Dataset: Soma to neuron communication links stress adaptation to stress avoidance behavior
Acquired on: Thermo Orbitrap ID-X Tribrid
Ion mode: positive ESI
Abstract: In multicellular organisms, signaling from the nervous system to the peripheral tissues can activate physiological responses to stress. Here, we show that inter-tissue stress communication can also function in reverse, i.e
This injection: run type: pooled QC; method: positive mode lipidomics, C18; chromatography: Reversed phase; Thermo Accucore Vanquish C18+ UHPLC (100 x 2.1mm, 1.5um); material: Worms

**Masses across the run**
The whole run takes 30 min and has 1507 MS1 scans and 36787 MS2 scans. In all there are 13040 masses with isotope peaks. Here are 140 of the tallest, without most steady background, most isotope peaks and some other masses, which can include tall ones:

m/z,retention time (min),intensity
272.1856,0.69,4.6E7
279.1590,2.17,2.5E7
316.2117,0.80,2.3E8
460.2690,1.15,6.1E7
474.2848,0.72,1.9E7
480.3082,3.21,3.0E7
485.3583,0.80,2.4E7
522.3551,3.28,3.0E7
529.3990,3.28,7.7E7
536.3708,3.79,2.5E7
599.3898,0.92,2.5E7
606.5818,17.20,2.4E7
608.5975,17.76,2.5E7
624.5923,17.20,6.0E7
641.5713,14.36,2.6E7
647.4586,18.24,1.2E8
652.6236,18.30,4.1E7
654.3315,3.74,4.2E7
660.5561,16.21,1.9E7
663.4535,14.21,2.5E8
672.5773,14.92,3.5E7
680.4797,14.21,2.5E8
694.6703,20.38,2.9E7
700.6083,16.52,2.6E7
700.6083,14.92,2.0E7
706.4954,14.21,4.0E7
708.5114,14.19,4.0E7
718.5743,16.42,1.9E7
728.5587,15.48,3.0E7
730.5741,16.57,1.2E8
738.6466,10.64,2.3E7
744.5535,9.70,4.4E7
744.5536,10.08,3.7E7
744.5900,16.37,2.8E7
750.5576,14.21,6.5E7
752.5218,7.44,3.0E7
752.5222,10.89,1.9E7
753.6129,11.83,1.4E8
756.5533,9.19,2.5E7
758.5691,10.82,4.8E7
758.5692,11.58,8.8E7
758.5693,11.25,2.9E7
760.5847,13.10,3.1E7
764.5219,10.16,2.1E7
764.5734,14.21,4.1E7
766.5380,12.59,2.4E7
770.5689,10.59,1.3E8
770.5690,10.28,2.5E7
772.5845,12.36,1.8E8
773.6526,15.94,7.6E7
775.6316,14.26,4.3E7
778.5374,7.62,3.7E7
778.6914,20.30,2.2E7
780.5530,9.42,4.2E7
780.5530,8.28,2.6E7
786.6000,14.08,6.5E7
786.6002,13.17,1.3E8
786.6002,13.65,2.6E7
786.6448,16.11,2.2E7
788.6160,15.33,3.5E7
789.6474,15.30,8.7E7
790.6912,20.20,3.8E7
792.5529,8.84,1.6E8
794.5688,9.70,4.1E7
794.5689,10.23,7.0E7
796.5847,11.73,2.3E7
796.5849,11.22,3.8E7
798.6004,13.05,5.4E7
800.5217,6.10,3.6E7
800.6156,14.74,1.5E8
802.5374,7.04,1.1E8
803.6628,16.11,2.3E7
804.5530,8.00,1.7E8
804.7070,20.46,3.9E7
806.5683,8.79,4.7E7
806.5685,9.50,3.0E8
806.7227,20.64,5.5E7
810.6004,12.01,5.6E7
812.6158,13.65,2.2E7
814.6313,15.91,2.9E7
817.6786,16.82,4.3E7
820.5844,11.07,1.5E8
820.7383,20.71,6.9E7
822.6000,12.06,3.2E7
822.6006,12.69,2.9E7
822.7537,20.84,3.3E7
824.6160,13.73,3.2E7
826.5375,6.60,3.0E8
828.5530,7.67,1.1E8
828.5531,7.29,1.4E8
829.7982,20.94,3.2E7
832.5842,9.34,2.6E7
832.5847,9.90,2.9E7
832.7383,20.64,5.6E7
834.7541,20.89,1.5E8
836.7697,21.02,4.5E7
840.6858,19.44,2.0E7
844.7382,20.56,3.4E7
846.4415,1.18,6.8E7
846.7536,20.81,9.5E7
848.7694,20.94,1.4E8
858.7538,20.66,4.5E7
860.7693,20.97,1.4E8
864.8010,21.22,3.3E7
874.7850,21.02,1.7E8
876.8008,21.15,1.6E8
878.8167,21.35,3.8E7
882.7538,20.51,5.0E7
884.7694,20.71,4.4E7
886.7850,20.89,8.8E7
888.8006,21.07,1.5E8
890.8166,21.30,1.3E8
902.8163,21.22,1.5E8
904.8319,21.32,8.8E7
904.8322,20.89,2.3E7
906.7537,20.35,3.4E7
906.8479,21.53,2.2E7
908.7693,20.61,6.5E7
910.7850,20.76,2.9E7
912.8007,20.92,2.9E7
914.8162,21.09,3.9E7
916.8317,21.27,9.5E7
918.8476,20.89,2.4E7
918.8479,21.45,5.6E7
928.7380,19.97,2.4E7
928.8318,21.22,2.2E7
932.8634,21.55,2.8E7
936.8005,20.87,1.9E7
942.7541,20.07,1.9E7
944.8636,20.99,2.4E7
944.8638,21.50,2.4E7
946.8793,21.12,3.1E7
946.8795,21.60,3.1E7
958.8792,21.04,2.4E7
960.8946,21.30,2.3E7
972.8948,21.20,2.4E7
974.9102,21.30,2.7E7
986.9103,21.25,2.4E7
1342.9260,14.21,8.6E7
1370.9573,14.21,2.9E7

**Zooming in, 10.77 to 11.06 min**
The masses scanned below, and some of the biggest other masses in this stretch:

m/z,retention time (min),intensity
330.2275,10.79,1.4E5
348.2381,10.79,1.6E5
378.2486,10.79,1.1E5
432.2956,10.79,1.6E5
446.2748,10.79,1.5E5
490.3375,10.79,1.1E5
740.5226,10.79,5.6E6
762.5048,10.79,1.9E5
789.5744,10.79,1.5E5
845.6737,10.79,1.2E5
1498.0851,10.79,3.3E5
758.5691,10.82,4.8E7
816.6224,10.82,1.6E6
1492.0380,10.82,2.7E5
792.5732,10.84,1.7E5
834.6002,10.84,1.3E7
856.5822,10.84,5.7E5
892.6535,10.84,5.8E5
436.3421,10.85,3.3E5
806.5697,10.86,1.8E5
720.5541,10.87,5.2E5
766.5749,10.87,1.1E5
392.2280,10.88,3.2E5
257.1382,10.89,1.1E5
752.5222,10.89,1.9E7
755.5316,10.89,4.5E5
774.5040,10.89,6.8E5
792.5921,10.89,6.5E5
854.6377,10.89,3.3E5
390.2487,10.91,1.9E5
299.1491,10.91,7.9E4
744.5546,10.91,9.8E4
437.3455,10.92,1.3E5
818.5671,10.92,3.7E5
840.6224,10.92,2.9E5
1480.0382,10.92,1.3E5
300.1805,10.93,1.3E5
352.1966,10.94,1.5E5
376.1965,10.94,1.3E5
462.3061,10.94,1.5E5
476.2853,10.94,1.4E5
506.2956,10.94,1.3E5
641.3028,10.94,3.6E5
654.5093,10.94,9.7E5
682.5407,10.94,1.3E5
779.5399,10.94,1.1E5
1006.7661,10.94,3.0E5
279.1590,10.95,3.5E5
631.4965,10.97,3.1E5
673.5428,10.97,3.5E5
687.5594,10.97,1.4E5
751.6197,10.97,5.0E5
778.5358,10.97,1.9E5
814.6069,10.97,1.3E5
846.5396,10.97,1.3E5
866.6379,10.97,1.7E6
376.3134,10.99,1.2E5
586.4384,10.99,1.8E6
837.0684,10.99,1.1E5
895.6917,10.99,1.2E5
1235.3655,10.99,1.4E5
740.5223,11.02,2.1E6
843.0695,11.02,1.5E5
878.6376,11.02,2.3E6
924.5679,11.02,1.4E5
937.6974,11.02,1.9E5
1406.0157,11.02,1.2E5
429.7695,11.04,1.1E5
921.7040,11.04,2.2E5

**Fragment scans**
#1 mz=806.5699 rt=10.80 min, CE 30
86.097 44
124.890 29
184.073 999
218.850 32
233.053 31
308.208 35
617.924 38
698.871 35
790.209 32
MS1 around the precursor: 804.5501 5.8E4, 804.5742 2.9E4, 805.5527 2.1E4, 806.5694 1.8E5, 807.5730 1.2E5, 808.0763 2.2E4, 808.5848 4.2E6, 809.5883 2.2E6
[M+H]+ of PC 38:6, C46H80NO8P (rule-based lipid annotation).

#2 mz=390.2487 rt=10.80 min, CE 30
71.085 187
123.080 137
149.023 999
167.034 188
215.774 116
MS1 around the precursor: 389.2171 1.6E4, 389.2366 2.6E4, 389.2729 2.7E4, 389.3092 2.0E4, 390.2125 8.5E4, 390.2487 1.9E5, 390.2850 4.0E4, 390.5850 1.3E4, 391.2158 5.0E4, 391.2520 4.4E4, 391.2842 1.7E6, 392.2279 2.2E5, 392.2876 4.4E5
Low-mass fragments fit 123.080 C8H11O+, 71.085 C5H11+.

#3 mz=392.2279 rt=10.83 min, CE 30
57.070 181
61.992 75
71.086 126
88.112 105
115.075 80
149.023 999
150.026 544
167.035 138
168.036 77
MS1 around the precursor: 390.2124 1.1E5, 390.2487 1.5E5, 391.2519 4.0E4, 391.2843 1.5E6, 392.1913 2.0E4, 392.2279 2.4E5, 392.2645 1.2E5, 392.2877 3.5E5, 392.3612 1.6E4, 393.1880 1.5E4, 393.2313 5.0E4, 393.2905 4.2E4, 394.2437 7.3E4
Ion formula probably C18H34NO8+. The call may need more than this one scan. The spectrum may be mixed.

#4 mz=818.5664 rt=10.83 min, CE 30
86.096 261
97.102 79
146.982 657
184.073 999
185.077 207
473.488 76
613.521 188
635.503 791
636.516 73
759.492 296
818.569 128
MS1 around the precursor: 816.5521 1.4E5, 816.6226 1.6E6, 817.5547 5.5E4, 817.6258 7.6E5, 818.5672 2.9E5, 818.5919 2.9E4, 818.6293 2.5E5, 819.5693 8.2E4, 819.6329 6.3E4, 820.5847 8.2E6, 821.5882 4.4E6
Precursor loses C3H9N to 759.492. Ion formula probably C45H82NNaO8P+. Likely class: Glycerophospholipids.

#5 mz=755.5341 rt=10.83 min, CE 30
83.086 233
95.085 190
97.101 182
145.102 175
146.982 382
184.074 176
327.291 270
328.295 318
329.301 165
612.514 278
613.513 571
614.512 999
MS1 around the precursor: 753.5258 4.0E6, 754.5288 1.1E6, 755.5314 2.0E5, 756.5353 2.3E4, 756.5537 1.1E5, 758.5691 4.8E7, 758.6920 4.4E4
Ion formula probably C41H76N2O8P+. This ion alone may not settle the call.

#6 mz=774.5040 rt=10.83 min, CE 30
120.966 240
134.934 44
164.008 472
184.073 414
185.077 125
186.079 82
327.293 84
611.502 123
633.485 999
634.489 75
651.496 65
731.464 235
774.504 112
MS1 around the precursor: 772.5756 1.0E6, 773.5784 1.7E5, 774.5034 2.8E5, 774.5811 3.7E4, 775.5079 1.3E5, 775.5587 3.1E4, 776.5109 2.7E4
Ion formula C42H74NNaO8P+; adduct and structure open.

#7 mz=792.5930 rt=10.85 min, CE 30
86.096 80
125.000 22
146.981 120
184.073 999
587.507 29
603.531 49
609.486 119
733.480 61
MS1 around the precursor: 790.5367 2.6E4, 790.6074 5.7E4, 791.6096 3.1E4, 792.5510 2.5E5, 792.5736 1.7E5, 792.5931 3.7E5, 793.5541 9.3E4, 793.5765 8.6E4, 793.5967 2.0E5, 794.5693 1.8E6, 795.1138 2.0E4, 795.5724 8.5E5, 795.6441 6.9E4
[M+H]+ of PC O-38:6, C46H82NO7P.

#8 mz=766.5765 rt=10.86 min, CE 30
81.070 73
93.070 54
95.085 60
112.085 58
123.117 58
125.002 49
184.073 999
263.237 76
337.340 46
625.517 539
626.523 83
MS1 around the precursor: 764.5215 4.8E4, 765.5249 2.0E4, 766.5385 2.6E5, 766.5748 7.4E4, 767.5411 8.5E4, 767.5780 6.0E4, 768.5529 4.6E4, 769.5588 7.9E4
Assigned ions: 263.237 C18H31O+, 184.073 C5H15NO4P+, 123.117 C9H15+, 95.085 C7H11+, 93.070 C7H9+, 81.070 C6H9+. Ion formula C44H81NO7P+; adduct and structure open. Likely class: Glycerophospholipids.

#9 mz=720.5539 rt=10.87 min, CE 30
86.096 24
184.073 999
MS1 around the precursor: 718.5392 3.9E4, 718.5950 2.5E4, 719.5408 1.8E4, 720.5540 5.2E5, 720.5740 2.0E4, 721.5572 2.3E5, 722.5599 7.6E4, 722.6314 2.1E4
Fragments are those of a phosphatidylcholine. Mass fits PC 31:0, C39H78NO8P, as [M+H]+.

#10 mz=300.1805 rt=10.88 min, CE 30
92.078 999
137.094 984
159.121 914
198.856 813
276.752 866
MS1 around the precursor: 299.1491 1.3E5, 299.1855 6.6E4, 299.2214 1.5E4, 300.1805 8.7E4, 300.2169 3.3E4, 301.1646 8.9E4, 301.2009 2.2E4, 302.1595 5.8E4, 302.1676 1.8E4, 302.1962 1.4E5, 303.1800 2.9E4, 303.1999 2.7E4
Ion formula probably C15H26NO5+. This ion alone may not settle the call. Much of the strong signal is not assigned to this ion.

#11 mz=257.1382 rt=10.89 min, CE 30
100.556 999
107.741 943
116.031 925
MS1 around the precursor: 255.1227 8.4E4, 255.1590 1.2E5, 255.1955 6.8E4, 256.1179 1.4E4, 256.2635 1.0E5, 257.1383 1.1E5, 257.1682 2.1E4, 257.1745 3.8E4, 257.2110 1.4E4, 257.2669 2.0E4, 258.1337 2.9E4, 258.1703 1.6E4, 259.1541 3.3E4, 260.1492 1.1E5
Ion formula probably C13H21O5+. This ion alone may not settle the call.

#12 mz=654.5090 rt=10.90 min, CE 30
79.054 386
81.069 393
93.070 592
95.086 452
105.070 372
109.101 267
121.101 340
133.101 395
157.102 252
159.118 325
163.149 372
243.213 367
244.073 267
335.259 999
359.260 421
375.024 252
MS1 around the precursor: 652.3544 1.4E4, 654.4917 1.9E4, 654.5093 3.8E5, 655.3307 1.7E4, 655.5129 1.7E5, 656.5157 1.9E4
Ion formula probably C41H68NO5+.

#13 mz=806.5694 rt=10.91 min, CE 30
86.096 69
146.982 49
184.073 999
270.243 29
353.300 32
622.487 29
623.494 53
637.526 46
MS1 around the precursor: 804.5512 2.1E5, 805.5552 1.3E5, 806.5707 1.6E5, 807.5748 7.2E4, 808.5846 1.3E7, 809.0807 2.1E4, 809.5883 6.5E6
Assigned product ions: 184.073 C5H15NO4P+, 86.096 C5H12N+. C46H81NO8P+; most likely C46H80NO8P as [M+H]+. No structure assigned. Likely class: Glycerophospholipids.

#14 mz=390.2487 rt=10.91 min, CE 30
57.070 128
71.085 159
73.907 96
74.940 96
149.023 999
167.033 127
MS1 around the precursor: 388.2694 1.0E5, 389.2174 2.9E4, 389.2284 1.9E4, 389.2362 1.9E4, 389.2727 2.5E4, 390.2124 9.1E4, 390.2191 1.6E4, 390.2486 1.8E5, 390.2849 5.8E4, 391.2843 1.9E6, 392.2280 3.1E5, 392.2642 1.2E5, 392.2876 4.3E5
Low-mass fragments fit 71.085 C5H11+, 57.070 C4H9+.

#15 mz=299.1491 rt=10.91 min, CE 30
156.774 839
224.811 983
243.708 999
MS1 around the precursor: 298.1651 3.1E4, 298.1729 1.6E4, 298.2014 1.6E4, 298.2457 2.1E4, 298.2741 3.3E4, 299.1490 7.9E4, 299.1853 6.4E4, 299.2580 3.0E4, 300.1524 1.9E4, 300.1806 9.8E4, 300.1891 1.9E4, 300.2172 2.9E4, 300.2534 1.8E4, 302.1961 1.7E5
Ion formula probably C15H23O6+. This ion alone may not settle the call. Much of the strong signal is not assigned to this ion. The spectrum may be mixed.

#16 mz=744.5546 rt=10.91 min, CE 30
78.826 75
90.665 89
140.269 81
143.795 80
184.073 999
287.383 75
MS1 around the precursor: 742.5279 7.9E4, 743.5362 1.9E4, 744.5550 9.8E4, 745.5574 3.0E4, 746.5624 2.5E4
C41H79NO8P+; most likely C41H78NO8P as [M+H]+. No structure assigned. Likely class: Glycerophospholipids. A better scan would help confirm this.

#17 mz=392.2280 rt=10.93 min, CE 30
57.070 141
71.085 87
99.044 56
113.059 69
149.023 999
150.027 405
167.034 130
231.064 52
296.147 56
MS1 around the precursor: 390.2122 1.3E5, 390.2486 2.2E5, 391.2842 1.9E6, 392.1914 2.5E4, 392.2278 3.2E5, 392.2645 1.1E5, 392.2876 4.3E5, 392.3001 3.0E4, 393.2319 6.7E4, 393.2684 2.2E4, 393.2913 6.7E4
Ion formula probably C18H34NO8+. The call may need more than this one scan. The spectrum may be mixed.

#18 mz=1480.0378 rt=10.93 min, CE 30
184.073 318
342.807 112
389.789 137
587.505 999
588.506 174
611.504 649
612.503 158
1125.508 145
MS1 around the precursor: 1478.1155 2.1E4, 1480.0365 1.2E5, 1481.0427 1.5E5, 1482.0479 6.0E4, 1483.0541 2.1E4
Ion formula probably C82H149N2O16P2+. This ion alone may not settle the call. Much of the strong signal is not assigned to this ion.

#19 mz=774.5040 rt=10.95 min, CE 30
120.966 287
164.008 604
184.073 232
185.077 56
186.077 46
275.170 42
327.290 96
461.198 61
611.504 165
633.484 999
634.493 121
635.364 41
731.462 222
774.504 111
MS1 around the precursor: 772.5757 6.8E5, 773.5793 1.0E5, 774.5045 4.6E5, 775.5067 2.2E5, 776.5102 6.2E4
Ion formula C42H74NNaO8P+; adduct and structure open. Likely class: Glycerophospholipids.

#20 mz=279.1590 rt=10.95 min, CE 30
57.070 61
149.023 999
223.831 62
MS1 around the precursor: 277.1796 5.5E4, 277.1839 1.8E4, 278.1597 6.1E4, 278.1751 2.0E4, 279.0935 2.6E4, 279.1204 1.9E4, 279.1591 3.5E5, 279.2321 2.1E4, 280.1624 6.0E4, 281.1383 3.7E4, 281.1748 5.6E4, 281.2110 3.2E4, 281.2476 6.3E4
Assigned ions: 149.023 C8H5O3+, 57.070 C4H9+. Ion formula C16H23O4+; adduct and structure open. Likely class: Benzene and substituted derivatives.
Possible structures for C16H22O4 [M+H]+ (probability): Dibutyl phthalate, CCCCOC(=O)c1ccccc1C(=O)OCCCC: 32% | Diisobutyl phthalate, CC(C)COC(=O)c1ccccc1C(=O)OCC(C)C: 10% | Octyl hydrogen phthalate, CCCCCCCCOC(=O)c1ccccc1C(=O)O: 6% | none of these: 52%

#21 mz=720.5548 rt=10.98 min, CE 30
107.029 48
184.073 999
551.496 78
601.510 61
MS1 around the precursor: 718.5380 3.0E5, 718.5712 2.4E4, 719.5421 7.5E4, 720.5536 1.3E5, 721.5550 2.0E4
C39H79NO8P+; most likely C39H78NO8P as [M+H]+. No structure assigned. Likely class: Glycerophospholipids. A better scan would help confirm this.

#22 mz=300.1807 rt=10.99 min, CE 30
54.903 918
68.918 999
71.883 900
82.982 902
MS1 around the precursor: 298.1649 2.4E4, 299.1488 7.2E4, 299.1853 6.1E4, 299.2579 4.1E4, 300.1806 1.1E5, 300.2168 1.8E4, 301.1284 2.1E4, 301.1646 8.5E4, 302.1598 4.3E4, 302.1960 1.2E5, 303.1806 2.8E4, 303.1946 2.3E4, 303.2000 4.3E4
Ion formula probably C15H26NO5+. A better scan would help confirm this. Much of the strong signal is not assigned to this ion.

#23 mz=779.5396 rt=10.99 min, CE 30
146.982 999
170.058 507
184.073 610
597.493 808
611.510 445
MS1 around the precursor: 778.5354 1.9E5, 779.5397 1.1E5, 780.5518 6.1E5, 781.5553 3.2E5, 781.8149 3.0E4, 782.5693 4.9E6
Ion formula probably C44H77NO8P+. What was isolated is the M+1 isotope of that ion.

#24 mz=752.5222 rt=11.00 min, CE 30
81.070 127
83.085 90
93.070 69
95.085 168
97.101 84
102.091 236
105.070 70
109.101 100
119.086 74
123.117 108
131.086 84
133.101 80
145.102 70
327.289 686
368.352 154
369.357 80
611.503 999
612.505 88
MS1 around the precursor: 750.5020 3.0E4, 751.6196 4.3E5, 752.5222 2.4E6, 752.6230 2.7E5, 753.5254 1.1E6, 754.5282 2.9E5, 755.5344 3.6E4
PE 37:5, C42H74NO8P, [M+H]+; phosphatidylethanolamine by its class-specific fragments.

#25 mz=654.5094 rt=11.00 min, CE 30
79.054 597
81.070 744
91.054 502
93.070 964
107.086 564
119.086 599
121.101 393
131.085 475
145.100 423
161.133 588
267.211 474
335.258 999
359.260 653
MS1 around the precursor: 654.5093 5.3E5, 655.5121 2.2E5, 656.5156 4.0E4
Ion formula C41H68NO5+; adduct and structure open. Likely class: Glycerolipids.

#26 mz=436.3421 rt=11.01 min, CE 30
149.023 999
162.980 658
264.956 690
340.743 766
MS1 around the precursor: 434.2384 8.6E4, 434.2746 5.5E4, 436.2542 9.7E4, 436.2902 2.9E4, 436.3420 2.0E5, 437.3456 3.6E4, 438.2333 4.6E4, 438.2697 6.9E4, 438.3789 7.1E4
Ion formula probably C26H46NO4+. Much of the strong signal is not assigned to this ion.

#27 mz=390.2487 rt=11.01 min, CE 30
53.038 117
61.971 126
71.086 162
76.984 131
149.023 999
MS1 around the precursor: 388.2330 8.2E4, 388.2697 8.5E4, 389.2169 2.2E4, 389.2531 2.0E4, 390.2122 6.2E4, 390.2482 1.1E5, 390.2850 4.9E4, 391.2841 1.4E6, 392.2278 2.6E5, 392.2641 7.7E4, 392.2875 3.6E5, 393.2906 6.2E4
Low-mass fragments fit 71.086 C5H11+, 53.038 C4H5+.

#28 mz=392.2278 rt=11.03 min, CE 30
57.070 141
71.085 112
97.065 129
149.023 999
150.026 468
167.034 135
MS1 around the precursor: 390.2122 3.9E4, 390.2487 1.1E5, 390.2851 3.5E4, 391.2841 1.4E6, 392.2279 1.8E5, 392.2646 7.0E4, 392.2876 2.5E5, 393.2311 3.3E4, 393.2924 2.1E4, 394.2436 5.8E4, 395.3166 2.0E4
Ion formula probably C18H34NO8+. The call may need more than this one scan. The spectrum may be mixed.

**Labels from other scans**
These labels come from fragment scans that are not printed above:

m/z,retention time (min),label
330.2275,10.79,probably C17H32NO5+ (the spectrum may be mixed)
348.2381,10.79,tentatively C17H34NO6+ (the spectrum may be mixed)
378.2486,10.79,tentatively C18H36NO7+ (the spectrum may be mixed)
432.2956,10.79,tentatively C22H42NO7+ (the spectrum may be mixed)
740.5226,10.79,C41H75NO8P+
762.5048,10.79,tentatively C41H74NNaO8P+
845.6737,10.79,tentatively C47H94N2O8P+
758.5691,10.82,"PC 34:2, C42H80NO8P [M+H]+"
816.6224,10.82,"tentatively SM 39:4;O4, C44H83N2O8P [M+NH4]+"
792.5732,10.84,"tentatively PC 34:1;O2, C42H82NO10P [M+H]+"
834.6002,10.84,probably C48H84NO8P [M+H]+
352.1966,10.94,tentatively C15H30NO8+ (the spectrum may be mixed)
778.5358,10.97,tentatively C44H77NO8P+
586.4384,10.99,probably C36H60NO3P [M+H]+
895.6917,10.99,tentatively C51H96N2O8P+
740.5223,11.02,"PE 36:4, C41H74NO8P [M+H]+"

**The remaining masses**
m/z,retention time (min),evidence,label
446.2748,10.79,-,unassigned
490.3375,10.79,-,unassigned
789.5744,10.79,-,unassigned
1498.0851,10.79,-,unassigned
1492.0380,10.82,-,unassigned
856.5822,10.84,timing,probably [M+Na]+ of the molecule that gives 834.6002 (C48H84NO8P)
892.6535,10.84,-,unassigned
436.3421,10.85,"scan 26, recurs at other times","tentatively C26H46NO4+ (the spectrum may be mixed) (perhaps background, or a peak's tail)"
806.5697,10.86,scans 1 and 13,"PC 38:6, C46H80NO8P [M+H]+"
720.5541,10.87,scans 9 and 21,"PC 31:0, C39H78NO8P [M+H]+"
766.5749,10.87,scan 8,C44H81NO7P+
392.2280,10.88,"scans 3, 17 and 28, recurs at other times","tentatively C18H34NO8+ (the spectrum may be mixed) (perhaps background, or a peak's tail)"
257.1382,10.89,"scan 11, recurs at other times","tentatively C13H21O5+ (perhaps background, or a peak's tail)"
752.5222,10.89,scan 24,"PE 37:5, C42H74NO8P [M+H]+"
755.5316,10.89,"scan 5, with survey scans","probably an isotope peak of 752.5222, and not the ion that its scan alone suggests"
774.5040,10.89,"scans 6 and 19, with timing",probably [M+Na]+ of the molecule that gives 752.5222 (PE 37:5)
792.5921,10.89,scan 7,"PC O-38:6, C46H82NO7P [M+H]+"
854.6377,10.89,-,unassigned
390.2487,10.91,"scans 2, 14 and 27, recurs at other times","unassigned (perhaps background, or a peak's tail)"
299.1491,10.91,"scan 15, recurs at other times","tentatively C15H23O6+ (the spectrum may be mixed) (perhaps background, or a peak's tail)"
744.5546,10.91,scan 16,probably C41H78NO8P [M+H]+
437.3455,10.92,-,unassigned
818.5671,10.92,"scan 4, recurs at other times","tentatively C45H82NNaO8P+ (perhaps background, or a peak's tail)"
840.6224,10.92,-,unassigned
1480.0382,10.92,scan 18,tentatively C82H149N2O16P2+ (the spectrum may be mixed)
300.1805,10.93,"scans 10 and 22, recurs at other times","tentatively C15H26NO5+ (the spectrum may be mixed) (perhaps background, or a peak's tail)"
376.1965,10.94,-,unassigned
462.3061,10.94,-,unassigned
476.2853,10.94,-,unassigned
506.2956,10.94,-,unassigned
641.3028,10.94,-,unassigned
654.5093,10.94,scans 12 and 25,tentatively C41H68NO5+
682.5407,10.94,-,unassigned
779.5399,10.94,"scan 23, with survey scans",probably an isotope peak of 778.5358
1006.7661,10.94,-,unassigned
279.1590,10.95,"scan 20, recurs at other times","C16H23O4+ (perhaps background, or a peak's tail)"
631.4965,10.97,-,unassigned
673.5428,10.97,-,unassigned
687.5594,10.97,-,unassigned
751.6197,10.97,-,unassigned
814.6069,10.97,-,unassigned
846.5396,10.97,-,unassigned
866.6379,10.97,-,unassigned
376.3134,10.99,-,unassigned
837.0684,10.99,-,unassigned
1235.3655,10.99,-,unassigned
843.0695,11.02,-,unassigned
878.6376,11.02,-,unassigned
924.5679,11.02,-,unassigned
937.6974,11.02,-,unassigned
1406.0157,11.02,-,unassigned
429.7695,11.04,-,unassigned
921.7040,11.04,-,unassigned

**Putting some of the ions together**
- At 10.84 min, 2 masses probably come from one molecule, C48H84NO8P: 834.6002 [M+H]+ and 856.5822 [M+Na]+.
- At 10.89 min, 2 masses probably come from one molecule, PE 37:5 (C42H74NO8P): 752.5222 [M+H]+ and 774.5040 [M+Na]+.